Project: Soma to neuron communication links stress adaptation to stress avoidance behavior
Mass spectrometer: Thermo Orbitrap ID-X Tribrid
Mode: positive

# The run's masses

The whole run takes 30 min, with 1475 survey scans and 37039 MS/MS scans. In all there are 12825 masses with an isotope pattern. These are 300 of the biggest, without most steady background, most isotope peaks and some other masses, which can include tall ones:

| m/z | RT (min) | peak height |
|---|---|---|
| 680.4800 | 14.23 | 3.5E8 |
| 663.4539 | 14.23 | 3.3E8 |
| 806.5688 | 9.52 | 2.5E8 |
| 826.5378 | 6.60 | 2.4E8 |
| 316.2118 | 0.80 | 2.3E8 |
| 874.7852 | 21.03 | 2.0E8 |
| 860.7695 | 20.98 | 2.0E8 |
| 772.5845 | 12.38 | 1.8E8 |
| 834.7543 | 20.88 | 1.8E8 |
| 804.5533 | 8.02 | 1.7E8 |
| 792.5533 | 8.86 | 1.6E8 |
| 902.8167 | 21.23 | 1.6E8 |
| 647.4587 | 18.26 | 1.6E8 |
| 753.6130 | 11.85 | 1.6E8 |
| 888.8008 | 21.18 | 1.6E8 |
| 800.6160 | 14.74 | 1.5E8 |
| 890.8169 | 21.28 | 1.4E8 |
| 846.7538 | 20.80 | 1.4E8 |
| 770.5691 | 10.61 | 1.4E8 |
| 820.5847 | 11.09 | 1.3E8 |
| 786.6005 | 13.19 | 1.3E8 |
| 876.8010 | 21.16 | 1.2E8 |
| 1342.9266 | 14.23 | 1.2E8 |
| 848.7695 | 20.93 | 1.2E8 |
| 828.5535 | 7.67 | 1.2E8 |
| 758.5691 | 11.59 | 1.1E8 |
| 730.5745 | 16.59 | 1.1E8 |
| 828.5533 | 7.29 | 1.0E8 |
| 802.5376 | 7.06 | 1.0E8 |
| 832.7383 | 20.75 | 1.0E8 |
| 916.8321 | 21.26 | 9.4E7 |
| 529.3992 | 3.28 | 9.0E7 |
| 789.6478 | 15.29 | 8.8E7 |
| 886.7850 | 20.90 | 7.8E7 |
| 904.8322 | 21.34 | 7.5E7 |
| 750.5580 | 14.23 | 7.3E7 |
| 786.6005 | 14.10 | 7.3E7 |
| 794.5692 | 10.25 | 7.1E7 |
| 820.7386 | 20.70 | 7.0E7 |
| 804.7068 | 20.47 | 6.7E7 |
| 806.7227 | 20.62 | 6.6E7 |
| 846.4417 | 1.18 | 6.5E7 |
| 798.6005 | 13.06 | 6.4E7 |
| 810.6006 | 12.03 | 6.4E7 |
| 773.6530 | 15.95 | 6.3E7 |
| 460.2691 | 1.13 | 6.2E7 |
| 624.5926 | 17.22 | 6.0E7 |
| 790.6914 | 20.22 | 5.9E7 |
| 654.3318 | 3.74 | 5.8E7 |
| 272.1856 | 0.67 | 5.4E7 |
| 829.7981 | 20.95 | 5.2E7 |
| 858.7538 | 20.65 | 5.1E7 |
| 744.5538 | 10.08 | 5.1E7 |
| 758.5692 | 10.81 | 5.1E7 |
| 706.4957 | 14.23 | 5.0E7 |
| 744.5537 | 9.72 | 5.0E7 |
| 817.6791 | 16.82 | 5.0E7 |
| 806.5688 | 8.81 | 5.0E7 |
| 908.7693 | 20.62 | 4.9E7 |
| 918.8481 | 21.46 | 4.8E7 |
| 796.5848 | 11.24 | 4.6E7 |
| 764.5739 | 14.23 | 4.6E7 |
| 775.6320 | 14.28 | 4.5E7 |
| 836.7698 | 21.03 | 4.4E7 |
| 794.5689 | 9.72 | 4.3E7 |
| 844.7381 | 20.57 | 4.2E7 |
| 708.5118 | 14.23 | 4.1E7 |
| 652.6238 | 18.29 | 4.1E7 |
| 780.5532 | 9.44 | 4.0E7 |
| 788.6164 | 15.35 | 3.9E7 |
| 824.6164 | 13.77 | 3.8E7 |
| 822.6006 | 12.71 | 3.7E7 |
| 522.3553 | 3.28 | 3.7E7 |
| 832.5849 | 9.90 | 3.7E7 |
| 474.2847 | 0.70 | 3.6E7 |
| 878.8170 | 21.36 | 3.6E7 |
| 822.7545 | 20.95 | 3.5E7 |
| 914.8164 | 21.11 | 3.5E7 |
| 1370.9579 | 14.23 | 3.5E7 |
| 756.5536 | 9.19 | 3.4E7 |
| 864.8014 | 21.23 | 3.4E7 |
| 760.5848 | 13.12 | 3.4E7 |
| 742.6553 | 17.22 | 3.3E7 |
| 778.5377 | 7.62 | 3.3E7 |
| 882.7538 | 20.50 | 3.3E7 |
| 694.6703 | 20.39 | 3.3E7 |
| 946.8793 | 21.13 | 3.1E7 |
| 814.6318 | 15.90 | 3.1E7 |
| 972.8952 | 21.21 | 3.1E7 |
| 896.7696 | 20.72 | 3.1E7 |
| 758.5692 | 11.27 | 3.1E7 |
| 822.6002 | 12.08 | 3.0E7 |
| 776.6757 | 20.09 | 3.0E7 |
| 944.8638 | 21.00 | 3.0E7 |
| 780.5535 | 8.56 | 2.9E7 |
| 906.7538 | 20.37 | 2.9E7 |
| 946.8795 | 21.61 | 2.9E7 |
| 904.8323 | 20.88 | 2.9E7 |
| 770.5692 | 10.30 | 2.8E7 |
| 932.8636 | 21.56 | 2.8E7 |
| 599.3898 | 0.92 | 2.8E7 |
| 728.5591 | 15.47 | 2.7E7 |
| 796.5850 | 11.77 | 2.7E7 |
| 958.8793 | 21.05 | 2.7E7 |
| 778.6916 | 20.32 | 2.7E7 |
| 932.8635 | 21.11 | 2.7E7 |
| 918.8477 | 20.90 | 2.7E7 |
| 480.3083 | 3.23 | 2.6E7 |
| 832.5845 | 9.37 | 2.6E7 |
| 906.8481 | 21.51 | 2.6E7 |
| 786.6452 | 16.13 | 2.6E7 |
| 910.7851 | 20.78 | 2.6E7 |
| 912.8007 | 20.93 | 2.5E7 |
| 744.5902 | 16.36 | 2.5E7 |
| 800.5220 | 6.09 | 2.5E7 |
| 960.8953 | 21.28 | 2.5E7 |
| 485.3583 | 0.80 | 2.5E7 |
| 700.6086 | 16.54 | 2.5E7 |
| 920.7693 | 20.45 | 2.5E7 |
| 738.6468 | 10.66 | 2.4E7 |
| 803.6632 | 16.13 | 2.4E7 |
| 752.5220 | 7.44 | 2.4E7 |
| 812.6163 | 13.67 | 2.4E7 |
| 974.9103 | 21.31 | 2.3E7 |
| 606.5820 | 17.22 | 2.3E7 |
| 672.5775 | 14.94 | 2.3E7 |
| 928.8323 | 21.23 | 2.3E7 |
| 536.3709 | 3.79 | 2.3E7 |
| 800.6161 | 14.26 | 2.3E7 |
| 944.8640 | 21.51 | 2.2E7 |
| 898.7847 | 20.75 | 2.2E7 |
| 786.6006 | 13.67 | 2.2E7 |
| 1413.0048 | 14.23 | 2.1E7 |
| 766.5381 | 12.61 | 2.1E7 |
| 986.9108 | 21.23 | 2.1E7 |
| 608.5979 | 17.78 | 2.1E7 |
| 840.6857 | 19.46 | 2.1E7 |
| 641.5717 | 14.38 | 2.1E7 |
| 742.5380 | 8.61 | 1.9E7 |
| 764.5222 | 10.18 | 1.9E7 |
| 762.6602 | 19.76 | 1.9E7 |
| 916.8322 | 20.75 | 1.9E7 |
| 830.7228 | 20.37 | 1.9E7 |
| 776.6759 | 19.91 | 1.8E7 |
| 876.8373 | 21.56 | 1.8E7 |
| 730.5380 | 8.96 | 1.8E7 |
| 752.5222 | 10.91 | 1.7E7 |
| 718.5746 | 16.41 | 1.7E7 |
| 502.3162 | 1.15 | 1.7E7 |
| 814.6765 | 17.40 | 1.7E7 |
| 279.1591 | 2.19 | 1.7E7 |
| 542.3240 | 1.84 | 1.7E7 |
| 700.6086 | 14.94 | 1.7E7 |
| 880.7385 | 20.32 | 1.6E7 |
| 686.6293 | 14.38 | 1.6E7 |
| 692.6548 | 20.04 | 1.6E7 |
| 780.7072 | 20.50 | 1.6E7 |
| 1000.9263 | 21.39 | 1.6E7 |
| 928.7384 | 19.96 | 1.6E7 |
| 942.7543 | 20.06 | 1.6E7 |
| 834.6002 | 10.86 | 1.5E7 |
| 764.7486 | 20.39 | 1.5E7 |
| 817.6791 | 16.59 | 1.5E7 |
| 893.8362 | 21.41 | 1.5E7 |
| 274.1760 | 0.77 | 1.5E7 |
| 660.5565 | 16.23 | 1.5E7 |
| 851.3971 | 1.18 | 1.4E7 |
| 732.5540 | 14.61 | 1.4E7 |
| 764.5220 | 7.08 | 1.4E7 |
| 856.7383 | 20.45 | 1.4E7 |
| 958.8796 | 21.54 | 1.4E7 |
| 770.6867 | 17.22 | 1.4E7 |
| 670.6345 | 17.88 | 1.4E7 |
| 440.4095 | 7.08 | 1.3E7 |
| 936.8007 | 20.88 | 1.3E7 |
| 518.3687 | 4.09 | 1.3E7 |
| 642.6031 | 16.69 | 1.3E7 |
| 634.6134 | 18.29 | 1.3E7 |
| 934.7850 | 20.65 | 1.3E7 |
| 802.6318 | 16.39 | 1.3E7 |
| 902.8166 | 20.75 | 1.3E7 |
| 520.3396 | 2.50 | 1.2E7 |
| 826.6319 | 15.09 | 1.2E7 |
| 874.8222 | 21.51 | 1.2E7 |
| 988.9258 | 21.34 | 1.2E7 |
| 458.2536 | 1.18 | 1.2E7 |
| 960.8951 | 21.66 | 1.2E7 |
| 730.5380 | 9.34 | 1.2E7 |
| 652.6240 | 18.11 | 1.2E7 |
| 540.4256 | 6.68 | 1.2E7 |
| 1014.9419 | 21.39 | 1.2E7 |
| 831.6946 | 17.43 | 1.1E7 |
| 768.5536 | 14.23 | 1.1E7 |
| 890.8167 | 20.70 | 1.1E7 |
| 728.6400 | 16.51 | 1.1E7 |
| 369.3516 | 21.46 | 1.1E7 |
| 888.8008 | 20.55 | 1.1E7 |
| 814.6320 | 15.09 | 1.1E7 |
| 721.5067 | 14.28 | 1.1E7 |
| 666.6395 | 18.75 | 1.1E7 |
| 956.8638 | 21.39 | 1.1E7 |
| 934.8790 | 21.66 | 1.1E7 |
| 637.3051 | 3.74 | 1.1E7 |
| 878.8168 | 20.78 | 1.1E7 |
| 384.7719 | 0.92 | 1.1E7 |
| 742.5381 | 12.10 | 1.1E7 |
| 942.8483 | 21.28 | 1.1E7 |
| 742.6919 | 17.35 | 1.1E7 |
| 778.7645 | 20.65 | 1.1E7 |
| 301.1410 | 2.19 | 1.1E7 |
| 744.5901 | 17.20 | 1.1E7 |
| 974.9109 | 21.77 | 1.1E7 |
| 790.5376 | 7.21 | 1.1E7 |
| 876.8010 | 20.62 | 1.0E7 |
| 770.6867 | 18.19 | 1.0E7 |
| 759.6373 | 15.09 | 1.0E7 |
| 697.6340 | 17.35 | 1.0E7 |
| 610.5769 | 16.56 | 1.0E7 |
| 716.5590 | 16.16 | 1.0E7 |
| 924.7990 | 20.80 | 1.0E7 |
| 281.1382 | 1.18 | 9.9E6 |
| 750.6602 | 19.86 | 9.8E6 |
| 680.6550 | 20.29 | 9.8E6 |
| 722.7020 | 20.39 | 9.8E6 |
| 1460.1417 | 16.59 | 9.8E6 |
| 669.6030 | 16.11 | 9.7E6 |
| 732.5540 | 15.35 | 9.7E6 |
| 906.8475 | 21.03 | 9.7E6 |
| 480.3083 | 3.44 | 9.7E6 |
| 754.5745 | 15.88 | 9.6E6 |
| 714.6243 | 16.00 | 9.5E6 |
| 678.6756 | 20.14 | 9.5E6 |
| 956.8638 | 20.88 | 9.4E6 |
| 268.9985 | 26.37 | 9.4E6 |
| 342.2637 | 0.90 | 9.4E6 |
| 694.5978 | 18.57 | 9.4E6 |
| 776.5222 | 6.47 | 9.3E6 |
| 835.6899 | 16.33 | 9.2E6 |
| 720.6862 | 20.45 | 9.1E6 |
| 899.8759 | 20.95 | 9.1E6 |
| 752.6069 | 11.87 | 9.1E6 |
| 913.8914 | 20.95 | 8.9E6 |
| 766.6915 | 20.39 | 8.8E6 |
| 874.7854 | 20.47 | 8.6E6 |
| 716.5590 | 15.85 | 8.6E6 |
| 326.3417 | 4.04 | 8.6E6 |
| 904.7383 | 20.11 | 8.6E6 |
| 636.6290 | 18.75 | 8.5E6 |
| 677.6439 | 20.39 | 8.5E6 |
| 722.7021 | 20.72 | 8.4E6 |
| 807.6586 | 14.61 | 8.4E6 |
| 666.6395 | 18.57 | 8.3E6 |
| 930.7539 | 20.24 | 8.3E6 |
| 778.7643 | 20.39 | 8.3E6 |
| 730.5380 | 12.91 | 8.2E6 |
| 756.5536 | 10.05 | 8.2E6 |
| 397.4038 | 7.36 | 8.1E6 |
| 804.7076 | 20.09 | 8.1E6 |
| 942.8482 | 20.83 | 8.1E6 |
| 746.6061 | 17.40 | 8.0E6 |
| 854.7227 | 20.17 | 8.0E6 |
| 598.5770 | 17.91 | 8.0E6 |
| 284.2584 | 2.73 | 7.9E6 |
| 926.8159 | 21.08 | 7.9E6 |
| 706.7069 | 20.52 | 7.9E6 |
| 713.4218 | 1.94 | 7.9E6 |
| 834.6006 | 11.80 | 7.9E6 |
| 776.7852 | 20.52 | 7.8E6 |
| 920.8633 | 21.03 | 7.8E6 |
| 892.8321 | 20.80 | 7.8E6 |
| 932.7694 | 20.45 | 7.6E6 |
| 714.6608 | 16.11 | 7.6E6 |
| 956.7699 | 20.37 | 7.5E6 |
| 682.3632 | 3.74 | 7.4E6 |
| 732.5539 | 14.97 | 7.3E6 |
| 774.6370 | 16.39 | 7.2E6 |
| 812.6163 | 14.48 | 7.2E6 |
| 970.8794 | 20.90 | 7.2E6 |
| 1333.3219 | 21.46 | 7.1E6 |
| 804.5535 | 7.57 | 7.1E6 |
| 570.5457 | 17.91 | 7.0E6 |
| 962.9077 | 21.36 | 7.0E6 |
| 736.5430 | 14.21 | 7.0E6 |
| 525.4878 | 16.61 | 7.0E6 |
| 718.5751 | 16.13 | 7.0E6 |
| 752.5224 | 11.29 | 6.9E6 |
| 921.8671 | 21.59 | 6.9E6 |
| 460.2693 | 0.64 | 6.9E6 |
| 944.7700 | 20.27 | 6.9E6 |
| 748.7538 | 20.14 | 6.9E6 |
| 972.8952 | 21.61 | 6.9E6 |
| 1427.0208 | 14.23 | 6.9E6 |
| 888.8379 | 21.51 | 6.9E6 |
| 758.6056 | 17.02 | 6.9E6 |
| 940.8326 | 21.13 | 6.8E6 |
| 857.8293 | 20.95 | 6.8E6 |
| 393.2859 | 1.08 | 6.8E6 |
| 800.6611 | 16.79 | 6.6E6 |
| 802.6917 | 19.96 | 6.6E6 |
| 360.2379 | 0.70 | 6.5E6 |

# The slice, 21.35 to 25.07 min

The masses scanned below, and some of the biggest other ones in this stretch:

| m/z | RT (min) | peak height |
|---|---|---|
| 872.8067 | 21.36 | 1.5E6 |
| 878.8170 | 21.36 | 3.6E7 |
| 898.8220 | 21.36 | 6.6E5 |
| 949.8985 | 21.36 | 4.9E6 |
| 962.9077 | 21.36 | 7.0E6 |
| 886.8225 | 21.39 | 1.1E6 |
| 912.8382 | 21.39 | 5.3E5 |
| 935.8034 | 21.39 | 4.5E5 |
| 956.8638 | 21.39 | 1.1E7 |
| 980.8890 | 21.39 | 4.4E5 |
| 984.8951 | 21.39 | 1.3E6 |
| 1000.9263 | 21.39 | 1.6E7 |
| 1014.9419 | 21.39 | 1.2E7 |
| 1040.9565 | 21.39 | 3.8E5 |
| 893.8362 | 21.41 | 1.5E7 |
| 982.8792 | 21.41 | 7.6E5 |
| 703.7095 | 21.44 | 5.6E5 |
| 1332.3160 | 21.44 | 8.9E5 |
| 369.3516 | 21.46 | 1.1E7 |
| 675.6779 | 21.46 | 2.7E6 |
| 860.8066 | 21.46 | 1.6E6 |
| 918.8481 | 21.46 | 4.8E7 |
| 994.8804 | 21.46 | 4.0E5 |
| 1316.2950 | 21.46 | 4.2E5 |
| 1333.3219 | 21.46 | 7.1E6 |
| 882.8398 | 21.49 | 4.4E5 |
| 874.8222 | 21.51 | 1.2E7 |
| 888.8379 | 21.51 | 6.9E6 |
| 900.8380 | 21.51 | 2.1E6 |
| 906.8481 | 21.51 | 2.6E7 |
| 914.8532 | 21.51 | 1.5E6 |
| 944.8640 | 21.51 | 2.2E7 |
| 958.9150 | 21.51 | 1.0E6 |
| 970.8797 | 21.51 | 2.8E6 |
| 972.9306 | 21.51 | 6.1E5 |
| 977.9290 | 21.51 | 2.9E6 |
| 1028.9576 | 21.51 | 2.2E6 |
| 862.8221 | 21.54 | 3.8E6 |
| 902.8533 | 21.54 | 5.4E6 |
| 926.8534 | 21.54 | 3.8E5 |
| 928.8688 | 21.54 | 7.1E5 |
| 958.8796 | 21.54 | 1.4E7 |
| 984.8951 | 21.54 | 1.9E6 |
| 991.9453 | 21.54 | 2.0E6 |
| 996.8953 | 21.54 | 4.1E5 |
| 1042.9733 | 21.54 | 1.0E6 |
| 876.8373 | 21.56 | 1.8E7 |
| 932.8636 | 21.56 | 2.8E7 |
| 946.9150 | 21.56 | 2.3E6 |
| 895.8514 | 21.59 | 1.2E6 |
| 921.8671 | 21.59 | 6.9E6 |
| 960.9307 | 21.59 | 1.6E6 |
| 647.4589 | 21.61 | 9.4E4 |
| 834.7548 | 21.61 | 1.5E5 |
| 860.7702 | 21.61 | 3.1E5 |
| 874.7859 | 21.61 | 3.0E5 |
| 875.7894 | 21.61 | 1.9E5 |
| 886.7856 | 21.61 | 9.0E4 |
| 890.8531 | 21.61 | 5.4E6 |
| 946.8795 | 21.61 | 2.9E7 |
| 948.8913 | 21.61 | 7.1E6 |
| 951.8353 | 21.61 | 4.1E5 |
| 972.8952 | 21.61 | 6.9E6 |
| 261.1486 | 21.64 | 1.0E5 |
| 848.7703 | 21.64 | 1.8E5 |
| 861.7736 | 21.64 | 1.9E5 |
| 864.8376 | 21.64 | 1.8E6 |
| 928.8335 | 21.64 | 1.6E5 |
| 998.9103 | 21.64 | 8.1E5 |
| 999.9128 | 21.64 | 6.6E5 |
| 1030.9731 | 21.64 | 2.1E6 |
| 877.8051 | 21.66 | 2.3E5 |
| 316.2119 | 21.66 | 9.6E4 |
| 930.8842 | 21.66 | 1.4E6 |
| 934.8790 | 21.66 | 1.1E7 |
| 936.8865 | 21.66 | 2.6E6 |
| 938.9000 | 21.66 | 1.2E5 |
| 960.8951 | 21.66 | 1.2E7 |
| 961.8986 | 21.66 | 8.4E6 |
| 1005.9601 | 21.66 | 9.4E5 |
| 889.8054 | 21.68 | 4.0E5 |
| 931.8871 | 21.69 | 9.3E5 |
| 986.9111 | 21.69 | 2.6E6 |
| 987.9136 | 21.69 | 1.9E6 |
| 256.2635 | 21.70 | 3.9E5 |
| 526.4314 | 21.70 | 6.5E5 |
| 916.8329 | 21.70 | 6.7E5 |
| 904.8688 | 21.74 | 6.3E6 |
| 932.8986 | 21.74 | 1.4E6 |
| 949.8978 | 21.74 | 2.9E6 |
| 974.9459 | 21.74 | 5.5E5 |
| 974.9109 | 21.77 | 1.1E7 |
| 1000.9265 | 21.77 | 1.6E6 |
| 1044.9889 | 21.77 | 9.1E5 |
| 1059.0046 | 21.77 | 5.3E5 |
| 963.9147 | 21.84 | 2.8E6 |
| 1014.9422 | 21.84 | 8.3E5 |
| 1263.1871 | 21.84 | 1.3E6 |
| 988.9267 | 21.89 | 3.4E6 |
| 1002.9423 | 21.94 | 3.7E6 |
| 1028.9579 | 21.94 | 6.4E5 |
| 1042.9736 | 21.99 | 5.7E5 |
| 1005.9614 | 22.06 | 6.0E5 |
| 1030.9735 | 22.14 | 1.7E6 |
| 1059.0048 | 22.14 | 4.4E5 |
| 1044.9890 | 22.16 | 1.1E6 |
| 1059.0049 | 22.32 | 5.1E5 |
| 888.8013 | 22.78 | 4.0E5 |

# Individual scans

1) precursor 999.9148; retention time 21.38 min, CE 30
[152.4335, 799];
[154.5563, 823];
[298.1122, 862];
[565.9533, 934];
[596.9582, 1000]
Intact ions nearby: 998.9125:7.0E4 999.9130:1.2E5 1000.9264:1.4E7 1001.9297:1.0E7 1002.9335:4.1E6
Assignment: Best ion formula, uncertain: C64H120NO6+. The selected precursor is its M+1 isotope peak.

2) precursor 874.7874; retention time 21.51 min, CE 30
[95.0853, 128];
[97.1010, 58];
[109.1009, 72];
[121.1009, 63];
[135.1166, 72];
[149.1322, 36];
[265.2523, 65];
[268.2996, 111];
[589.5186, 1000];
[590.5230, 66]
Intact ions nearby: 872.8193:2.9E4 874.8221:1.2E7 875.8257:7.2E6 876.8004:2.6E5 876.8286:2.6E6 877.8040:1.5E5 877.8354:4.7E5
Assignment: Best ion formula, uncertain: C55H104NO6+.
Peak assignments: 589.5186 C38H69O4+; 268.2996 C18H38N+; 265.2523 C18H33O+; 135.1166 C10H15+; 121.1009 C9H13+; 109.1009 C8H13+; 97.1010 C7H13+; 95.0853 C7H11+

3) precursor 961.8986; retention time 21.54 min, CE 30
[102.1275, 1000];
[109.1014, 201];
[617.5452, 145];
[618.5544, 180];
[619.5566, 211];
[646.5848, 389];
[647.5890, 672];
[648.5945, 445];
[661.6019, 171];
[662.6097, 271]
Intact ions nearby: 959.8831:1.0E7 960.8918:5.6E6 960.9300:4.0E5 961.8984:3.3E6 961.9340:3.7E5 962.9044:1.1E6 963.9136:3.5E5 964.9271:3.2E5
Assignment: Ion formula C61H118NO6+; adduct and structure open. The selected precursor is its M+1 isotope peak.

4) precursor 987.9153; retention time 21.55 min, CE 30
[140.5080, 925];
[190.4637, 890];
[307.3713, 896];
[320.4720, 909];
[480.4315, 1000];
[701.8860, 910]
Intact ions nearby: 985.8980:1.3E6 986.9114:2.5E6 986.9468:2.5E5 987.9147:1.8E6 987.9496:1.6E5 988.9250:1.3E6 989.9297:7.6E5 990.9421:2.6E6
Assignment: Best ion formula, uncertain: C63H120NO6+. The selected precursor is its M+1 isotope peak.

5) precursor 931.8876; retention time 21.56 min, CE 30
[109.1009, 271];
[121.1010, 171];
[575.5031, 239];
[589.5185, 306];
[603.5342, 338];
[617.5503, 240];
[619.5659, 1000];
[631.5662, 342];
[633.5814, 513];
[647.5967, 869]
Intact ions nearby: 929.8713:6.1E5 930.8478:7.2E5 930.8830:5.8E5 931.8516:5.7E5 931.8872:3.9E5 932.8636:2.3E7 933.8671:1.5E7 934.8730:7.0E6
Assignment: By mass alone: 121.1010 C9H13+, 109.1009 C8H13+. The spectrum may be mixed.

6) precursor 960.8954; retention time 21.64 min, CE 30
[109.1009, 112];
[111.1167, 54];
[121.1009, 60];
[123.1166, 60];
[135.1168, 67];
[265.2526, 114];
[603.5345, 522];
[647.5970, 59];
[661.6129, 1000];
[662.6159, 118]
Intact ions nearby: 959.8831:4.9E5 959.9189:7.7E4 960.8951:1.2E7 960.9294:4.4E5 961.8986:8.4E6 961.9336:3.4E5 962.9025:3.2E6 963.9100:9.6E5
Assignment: triacylglycerol; TG 58:2; C61H114O6; [M+NH4]+.
Peak assignments: 661.6129 C43H81O4+; 647.5970 C42H79O4+; 603.5345 C39H71O4+; 265.2526 C18H33O+; 135.1168 C10H15+; 123.1166 C9H15+; 121.1009 C9H13+; 111.1167 C8H15+; 109.1009 C8H13+

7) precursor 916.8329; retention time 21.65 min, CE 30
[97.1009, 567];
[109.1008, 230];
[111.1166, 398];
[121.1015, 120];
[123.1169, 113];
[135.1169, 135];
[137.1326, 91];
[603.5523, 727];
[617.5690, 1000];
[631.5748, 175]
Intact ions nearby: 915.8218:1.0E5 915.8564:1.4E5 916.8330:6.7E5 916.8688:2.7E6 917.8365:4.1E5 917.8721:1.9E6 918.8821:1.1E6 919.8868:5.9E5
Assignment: Best ion formula, uncertain: C58H110NO6+.
Peak assignments: 617.5690 C37H77O6+; 137.1326 C10H17+; 135.1169 C10H15+; 123.1169 C9H15+; 121.1015 C9H13+; 111.1166 C8H15+; 109.1008 C8H13+; 97.1009 C7H13+

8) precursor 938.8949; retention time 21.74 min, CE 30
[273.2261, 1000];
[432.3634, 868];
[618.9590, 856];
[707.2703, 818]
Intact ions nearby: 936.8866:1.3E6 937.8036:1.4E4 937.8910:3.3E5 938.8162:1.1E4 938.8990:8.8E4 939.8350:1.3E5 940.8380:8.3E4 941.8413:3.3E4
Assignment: Best ion formula, uncertain: C59H118NO6+. The selected precursor is its M+2 isotope peak.

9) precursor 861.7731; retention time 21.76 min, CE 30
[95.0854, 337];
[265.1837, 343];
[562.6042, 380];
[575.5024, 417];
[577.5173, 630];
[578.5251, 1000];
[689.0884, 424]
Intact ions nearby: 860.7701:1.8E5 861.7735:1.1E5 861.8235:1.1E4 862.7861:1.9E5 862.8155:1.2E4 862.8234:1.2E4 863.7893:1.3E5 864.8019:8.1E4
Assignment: Best ion formula, uncertain: C54H102NO6+.

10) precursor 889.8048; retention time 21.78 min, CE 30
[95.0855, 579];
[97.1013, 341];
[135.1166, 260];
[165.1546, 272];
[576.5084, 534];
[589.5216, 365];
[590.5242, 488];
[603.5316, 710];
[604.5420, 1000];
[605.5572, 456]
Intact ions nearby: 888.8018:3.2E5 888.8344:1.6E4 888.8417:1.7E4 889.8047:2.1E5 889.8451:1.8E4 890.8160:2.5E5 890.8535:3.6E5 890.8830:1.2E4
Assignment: Ion formula C56H106NO6+; adduct and structure open. The selected precursor is its M+1 isotope peak.

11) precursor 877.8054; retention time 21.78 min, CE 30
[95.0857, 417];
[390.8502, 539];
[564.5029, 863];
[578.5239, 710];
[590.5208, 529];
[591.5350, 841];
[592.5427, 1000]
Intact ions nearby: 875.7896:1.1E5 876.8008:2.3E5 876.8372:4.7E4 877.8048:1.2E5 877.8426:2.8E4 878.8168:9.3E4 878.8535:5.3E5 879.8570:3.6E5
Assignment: Ion formula C55H106NO6+; adduct and structure open. The selected precursor is its M+1 isotope peak.

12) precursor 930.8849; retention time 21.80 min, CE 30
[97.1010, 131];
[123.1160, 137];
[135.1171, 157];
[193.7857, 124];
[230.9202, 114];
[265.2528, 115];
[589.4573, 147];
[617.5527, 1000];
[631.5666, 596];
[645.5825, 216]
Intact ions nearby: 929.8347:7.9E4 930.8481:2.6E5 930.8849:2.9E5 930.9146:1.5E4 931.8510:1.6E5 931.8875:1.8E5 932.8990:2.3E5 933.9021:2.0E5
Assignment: Best ion formula, uncertain: C60H116NO5+.

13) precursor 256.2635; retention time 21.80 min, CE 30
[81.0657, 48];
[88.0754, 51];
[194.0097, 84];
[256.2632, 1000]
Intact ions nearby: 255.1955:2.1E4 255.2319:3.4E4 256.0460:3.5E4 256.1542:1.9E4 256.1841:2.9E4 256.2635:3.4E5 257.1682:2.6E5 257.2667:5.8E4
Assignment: Best ion formula, uncertain: C16H34NO+.

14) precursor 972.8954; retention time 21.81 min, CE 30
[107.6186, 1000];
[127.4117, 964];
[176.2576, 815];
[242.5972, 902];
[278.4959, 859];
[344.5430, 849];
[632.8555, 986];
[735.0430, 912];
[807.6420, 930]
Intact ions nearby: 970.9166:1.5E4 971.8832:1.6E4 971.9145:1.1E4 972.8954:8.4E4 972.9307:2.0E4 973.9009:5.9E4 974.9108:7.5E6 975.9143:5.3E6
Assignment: Best ion formula, uncertain: C62H118NO6+. Some main peaks are unassigned, so the spectrum may be mixed.

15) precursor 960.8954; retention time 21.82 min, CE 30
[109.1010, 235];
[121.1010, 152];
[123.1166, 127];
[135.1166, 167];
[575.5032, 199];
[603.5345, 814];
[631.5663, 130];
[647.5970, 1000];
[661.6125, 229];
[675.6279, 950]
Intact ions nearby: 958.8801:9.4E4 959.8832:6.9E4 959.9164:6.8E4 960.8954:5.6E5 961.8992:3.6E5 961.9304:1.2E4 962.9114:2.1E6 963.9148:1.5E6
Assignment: triacylglycerol; TG 58:2; C61H114O6; [M+NH4]+.
Peak assignments: 675.6279 C44H83O4+; 661.6125 C43H81O4+; 647.5970 C42H79O4+; 631.5663 C41H75O4+; 603.5345 C39H71O4+; 575.5032 C37H67O4+; 135.1166 C10H15+; 123.1166 C9H15+; 121.1010 C9H13+; 109.1010 C8H13+

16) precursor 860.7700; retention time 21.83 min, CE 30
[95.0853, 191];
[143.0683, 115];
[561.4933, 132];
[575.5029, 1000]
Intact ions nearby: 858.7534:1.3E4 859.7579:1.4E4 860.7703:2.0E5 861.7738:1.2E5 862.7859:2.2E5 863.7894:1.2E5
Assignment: Likely formula C54H98O6 ([M+NH4]+, ion C54H102NO6+).
Peak assignments: 575.5029 C37H67O4+; 95.0853 C7H11+

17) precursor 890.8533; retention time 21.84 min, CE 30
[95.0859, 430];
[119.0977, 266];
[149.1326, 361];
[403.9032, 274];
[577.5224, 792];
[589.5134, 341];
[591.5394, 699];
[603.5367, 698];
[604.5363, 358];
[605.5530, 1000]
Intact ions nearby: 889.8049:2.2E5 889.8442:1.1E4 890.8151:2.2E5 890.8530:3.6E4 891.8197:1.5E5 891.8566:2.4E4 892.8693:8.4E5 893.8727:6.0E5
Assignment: Best ion formula, uncertain: C57H112NO5+. A better scan would help confirm this. The spectrum may be mixed.

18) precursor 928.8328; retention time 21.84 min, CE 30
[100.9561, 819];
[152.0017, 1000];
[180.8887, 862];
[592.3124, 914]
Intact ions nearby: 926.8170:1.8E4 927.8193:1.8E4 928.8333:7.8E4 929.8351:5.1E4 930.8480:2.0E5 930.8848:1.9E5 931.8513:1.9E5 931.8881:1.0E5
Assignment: Best ion formula, uncertain: C59H110NO6+. Some main peaks are unassigned, so the spectrum may be mixed.

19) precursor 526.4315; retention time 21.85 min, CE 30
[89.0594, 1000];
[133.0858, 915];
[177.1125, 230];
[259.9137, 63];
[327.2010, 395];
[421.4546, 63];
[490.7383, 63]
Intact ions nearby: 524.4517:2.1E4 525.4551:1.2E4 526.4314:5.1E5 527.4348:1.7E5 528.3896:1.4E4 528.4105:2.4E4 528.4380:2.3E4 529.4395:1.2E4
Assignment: Likely formula C27H56O8 ([M+NH4]+, ion C27H60NO8+). Likely class: Organooxygen compounds.
Peak assignments: 327.2010 C14H31O8+
Ranked candidates for C27H56O8 [M+NH4]+: CCCCCCCCCCCCCOCCOCCOCCOCCOCCOCCOCCO 0.19; CCCCCCCCCCCC(C)OCCOCCOCCOCCOCCOCCOCCO (in silico) 0.10; other 0.71

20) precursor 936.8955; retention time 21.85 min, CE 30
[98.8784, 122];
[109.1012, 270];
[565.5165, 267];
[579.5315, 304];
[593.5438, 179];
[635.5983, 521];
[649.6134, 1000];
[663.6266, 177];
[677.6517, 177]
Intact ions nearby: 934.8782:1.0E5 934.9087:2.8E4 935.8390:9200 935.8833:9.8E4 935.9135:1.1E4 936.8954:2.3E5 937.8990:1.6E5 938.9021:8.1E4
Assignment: triacylglycerol; TG 56:0; C59H114O6; [M+NH4]+.
Peak assignments: 663.6266 C43H83O4+; 649.6134 C42H81O4+; 565.5165 C36H69O4+; 109.1012 C8H13+

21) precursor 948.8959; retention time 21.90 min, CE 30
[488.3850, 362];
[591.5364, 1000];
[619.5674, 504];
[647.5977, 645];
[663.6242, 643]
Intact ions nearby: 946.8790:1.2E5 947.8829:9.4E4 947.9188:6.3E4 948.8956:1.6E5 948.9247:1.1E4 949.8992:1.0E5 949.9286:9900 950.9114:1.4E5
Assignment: [M+NH4]+ of TG 57:1, C60H114O6 (rule-based lipid annotation).
Peak assignments: 647.5977 C42H79O4+; 488.3850 C31H52O4+•

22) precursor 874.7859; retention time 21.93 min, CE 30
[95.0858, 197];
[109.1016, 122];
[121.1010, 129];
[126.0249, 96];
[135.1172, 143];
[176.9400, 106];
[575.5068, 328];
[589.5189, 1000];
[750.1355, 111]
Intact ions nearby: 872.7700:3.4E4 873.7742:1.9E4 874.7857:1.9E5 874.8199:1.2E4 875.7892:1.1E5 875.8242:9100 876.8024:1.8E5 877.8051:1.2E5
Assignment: Best ion formula, uncertain: C55H104NO6+.
Peak assignments: 589.5189 C38H69O4+; 135.1172 C10H15+; 121.1010 C9H13+; 109.1016 C8H13+; 95.0858 C7H11+

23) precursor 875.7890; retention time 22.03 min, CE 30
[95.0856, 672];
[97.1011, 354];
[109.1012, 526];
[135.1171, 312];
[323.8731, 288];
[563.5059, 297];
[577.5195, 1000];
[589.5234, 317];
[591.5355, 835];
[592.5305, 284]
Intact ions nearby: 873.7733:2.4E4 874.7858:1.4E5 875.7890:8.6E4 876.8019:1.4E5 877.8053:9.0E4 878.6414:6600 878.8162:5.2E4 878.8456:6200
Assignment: Ion formula C55H104NO6+; adduct and structure open. Likely class: Glycerolipids. The selected precursor is its M+1 isotope peak.

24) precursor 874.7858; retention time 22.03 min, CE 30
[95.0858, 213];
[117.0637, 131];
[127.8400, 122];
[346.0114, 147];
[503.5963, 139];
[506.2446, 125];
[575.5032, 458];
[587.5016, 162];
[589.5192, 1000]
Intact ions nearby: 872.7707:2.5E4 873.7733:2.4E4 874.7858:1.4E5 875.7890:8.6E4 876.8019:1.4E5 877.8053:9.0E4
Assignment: Level 3: TG 52:3 | C55H100O6 | [M+NH4]+. Sum composition; the individual chains are not resolved.
Peak assignments: 589.5192 C38H69O4+; 587.5016 C38H67O4+; 575.5032 C37H67O4+; 95.0858 C7H11+

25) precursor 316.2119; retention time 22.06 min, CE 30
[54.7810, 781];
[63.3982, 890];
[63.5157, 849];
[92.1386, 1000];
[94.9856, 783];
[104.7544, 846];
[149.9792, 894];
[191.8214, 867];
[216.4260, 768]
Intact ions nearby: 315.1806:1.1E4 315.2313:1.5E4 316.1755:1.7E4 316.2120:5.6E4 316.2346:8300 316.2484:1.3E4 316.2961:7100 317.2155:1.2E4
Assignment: Best ion formula, uncertain: C16H30NO5+. A better scan would help confirm this. Some main peaks are unassigned, so the spectrum may be mixed.

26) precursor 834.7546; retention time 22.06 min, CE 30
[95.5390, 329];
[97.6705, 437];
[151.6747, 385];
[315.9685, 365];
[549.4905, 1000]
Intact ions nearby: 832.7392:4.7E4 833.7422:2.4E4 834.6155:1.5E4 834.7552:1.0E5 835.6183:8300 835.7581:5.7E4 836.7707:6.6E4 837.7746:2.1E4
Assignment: Ion formula C52H100NO6+; adduct and structure open. A better scan would help confirm this. Some main peaks are unassigned, so the spectrum may be mixed.

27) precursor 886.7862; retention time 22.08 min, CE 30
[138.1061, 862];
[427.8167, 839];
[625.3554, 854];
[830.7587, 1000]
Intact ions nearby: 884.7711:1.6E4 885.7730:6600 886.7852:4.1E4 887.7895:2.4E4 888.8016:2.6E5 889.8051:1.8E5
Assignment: Ion formula C56H104NO6+; adduct and structure open. Some main peaks are unassigned, so the spectrum may be mixed.

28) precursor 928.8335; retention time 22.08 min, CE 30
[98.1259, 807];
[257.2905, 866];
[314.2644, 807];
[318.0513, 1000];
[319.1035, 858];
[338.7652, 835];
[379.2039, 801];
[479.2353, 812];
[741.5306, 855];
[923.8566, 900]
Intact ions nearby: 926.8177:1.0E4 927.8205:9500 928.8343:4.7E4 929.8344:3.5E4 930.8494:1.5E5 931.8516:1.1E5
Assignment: Best ion formula, uncertain: C59H110NO6+. Some main peaks are unassigned, so the spectrum may be mixed.

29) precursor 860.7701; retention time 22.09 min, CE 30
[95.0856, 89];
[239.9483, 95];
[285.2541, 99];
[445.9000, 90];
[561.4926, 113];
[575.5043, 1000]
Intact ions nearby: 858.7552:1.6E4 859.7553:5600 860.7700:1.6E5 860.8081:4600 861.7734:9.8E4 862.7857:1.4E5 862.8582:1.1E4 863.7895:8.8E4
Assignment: Level 3: TG 51:3 | C54H98O6 | [M+NH4]+.
Peak assignments: 95.0856 C7H11+

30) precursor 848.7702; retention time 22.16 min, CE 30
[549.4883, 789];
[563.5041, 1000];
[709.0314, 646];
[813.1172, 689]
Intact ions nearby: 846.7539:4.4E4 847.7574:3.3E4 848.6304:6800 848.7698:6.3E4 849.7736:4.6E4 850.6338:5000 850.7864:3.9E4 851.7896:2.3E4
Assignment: Likely formula C53H98O6 ([M+NH4]+, ion C53H102NO6+). Likely class: Glycerolipids.
Peak assignments: 563.5041 C36H67O4+; 549.4883 C35H65O4+

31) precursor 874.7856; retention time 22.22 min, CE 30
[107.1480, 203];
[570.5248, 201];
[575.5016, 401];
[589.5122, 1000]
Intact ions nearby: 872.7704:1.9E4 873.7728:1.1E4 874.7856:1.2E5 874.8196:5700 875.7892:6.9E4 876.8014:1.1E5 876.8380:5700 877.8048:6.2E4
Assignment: Ion formula C55H104NO6+; adduct and structure open.

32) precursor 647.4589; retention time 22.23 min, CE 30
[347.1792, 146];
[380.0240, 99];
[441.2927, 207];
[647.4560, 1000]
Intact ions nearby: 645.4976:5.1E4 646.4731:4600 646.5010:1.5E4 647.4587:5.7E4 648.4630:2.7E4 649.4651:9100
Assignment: Best ion formula, uncertain: C42H64O3P+.

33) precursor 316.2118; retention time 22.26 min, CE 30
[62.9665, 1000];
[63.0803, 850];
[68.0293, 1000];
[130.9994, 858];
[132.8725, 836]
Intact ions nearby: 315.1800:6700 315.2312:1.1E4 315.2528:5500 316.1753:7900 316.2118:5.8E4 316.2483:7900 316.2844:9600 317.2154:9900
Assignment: Best ion formula, uncertain: C16H30NO5+. A better scan would help confirm this. Some main peaks are unassigned, so the spectrum may be mixed.

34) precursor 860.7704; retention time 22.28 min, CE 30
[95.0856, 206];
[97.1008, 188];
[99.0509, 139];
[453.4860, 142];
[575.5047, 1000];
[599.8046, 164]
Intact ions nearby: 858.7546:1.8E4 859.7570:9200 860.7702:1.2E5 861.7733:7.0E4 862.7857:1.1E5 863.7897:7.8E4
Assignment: Level 3: TG 51:3 | C54H98O6 | [M+NH4]+.
Peak assignments: 97.1008 C7H13+; 95.0856 C7H11+

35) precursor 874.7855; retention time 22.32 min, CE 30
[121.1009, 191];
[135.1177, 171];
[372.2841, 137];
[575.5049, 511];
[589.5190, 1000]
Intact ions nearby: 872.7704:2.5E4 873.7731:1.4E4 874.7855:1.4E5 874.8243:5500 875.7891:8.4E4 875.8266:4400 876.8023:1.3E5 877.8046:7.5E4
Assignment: [M+NH4]+ of TG 52:3, C55H100O6 (rule-based lipid annotation).
Peak assignments: 589.5190 C38H69O4+; 121.1009 C9H13+

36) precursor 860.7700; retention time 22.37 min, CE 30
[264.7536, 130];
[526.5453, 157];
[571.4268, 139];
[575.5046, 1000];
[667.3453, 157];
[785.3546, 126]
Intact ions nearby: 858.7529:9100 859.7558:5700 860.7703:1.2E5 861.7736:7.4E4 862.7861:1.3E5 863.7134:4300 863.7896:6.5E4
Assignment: triacylglycerol; TG 51:3; C54H98O6; [M+NH4]+.
Peak assignments: 526.5453 C38H70+•

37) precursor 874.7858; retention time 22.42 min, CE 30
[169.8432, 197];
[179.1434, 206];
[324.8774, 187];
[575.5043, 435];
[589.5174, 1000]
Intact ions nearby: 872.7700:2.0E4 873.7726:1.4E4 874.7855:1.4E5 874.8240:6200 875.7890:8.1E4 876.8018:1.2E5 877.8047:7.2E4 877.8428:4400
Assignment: Level 3: TG 52:3 | C55H100O6 | [M+NH4]+.
Peak assignments: 589.5174 C38H69O4+; 179.1434 C12H19O+

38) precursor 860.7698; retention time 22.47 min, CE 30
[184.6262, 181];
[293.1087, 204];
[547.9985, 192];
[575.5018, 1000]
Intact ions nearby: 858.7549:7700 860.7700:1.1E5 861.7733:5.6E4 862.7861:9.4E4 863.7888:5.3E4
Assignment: Likely formula C54H98O6 ([M+NH4]+, ion C54H102NO6+). Likely class: Glycerolipids.
Peak assignments: 575.5018 C37H67O4+

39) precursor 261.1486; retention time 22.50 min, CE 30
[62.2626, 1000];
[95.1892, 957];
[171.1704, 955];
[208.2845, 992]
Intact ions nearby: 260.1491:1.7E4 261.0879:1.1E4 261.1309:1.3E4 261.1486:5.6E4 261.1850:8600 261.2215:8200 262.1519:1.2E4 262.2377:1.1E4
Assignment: Ion formula C16H21O3+; adduct and structure open. Another ion of the same compound would help confirm this. Some main peaks are unassigned, so the spectrum may be mixed.

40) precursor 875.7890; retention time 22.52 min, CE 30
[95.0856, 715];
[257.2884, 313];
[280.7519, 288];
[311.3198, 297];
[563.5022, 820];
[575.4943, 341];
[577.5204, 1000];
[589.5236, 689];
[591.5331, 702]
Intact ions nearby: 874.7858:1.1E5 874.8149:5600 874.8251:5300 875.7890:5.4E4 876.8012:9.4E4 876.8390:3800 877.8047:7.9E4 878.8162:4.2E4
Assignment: Ion formula C55H104NO6+; adduct and structure open. The selected precursor is its M+1 isotope peak.

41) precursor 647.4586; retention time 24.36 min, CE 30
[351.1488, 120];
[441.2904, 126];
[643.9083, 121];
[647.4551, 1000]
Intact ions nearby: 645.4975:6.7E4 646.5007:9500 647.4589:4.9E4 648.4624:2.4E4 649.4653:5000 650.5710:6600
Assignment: [M+H]+ of C42H63O3P; best candidate, uncertain: Irgafos 168, CC(C)(C)c1ccc(OP(Oc2ccc(C(C)(C)C)cc2C(C)(C)C)Oc2ccc(C(C)(C)C)cc2C(C)(C)C)c(C(C)(C)C)c1.

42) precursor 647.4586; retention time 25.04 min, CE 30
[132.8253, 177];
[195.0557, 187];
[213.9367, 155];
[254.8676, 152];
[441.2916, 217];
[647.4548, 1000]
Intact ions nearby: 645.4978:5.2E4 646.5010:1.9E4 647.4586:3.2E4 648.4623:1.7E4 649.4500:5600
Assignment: [M+H]+ of C42H63O3P; best candidate, uncertain: Irgafos 168, CC(C)(C)c1ccc(OP(Oc2ccc(C(C)(C)C)cc2C(C)(C)C)Oc2ccc(C(C)(C)C)cc2C(C)(C)C)c(C(C)(C)C)c1.

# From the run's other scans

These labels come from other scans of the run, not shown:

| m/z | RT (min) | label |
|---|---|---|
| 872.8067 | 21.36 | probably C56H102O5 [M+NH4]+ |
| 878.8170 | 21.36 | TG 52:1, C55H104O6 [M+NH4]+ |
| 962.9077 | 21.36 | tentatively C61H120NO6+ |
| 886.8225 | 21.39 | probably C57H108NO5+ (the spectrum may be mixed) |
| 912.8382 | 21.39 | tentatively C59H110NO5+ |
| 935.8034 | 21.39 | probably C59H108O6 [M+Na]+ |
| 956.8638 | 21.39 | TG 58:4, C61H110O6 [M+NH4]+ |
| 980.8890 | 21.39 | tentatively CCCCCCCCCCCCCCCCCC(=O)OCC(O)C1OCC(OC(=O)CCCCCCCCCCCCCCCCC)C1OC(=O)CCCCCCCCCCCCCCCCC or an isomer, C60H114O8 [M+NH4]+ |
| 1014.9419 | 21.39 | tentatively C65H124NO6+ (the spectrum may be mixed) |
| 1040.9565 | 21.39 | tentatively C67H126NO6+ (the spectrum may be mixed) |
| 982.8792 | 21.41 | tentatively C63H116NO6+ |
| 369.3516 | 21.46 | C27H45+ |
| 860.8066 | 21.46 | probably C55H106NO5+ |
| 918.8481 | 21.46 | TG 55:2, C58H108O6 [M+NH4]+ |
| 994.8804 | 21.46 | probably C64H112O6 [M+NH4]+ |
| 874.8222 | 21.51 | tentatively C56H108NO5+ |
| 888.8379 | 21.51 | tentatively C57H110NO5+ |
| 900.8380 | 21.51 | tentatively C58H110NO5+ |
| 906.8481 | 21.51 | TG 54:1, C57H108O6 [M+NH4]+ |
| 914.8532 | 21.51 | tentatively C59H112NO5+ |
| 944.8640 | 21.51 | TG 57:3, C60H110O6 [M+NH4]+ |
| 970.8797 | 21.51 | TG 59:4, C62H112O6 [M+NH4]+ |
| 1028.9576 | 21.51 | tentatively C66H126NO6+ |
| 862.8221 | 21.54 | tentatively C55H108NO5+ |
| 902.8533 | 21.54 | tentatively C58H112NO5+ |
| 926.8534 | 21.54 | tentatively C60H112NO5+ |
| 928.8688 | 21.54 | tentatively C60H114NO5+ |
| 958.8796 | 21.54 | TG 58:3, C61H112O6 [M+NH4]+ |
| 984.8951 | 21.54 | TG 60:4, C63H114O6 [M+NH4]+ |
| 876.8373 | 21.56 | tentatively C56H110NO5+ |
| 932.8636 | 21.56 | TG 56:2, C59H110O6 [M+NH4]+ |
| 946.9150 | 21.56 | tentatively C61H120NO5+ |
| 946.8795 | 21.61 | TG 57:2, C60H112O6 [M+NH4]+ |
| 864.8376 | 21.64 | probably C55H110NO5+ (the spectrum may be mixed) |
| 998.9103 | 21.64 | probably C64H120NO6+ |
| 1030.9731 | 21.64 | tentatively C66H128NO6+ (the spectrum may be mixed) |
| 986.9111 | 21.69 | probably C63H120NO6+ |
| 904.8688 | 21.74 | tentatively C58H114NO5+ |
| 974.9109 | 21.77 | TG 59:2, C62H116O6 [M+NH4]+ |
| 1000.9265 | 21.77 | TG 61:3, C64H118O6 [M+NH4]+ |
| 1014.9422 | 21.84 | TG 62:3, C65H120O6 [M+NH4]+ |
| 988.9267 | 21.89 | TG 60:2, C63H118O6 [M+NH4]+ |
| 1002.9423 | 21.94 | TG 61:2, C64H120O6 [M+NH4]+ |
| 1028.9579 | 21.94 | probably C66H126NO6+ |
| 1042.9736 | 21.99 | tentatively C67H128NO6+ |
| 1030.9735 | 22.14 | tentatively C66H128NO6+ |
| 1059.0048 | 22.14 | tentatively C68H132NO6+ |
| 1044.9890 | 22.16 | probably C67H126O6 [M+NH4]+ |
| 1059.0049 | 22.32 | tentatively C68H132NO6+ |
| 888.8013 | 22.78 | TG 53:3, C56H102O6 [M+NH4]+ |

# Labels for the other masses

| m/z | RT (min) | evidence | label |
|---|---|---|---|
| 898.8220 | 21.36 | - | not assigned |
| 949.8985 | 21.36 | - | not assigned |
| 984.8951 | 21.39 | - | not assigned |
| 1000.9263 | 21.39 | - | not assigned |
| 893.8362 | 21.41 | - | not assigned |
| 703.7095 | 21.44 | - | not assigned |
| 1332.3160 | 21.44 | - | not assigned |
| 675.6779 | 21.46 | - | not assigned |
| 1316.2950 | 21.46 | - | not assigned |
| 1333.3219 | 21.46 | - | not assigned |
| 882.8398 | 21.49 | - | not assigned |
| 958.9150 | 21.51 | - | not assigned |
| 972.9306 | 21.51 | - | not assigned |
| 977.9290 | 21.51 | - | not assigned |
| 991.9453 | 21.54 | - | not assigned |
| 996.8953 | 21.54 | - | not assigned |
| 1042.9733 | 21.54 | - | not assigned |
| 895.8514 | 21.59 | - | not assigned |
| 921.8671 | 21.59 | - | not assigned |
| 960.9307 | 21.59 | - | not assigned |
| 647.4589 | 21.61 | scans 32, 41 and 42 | tentatively Irgafos 168, C42H63O3P [M+H]+, usually a lab contaminant |
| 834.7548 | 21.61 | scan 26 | probably C52H100NO6+ (the spectrum may be mixed) |
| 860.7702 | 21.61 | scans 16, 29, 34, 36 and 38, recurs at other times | TG 51:3, C54H98O6 [M+NH4]+ (perhaps background, or a peak's tail) |
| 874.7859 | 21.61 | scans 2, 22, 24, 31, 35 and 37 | TG 52:3, C55H100O6 [M+NH4]+ |
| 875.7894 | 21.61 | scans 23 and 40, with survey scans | probably an isotope peak of 874.7859 |
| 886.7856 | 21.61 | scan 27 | probably C56H104NO6+ (the spectrum may be mixed) |
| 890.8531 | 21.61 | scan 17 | tentatively C57H112NO5+ (the spectrum may be mixed) |
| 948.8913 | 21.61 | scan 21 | TG 57:1, C60H114O6 [M+NH4]+ |
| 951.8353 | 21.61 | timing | probably [M+Na]+ of the molecule that gives 946.8795 (TG 57:2) |
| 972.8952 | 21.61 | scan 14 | tentatively C62H118NO6+ (the spectrum may be mixed) |
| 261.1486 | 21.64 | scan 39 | probably C16H21O3+ (the spectrum may be mixed) |
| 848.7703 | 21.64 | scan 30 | probably C53H98O6 [M+NH4]+ |
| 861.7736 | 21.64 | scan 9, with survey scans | probably an isotope peak of 860.7702 |
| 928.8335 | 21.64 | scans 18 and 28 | tentatively C59H110NO6+ (the spectrum may be mixed) |
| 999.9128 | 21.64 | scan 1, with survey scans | probably an isotope peak of 998.9103 |
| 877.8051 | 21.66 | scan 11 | perhaps an isotope peak of C55H106NO6+ |
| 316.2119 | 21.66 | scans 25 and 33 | tentatively C16H30NO5+ (the spectrum may be mixed) |
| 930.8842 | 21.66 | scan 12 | tentatively C60H116NO5+ |
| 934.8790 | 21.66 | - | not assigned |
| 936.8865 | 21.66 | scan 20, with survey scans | probably an isotope peak of 934.8790, and not the ion that its scan alone suggests |
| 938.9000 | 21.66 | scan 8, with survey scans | probably an isotope peak of 934.8790 |
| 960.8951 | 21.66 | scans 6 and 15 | TG 58:2, C61H114O6 [M+NH4]+ |
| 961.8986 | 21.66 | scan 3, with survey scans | probably an isotope peak of 960.8951 |
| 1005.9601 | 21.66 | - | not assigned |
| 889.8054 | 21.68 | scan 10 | perhaps an isotope peak of C56H106NO6+ |
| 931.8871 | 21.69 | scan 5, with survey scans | probably an isotope peak of 930.8842 |
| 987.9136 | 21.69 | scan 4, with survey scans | probably an isotope peak of 986.9111 |
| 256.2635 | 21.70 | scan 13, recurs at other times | tentatively C16H34NO+ (perhaps background, or a peak's tail) |
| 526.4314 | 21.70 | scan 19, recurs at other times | probably C27H56O8 [M+NH4]+ (perhaps background, or a peak's tail) |
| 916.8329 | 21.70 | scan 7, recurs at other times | tentatively C58H110NO6+ (perhaps background, or a peak's tail) |
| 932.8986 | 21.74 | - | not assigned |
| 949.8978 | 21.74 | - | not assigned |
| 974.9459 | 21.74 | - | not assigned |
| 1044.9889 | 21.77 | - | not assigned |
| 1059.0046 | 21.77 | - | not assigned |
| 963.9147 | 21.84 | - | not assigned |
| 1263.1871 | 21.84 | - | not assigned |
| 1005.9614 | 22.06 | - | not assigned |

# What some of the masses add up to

- At 21.61 min, 2 masses probably come from one molecule, TG 57:2 (C60H112O6): 946.8795 [M+NH4]+ and 951.8353 [M+Na]+.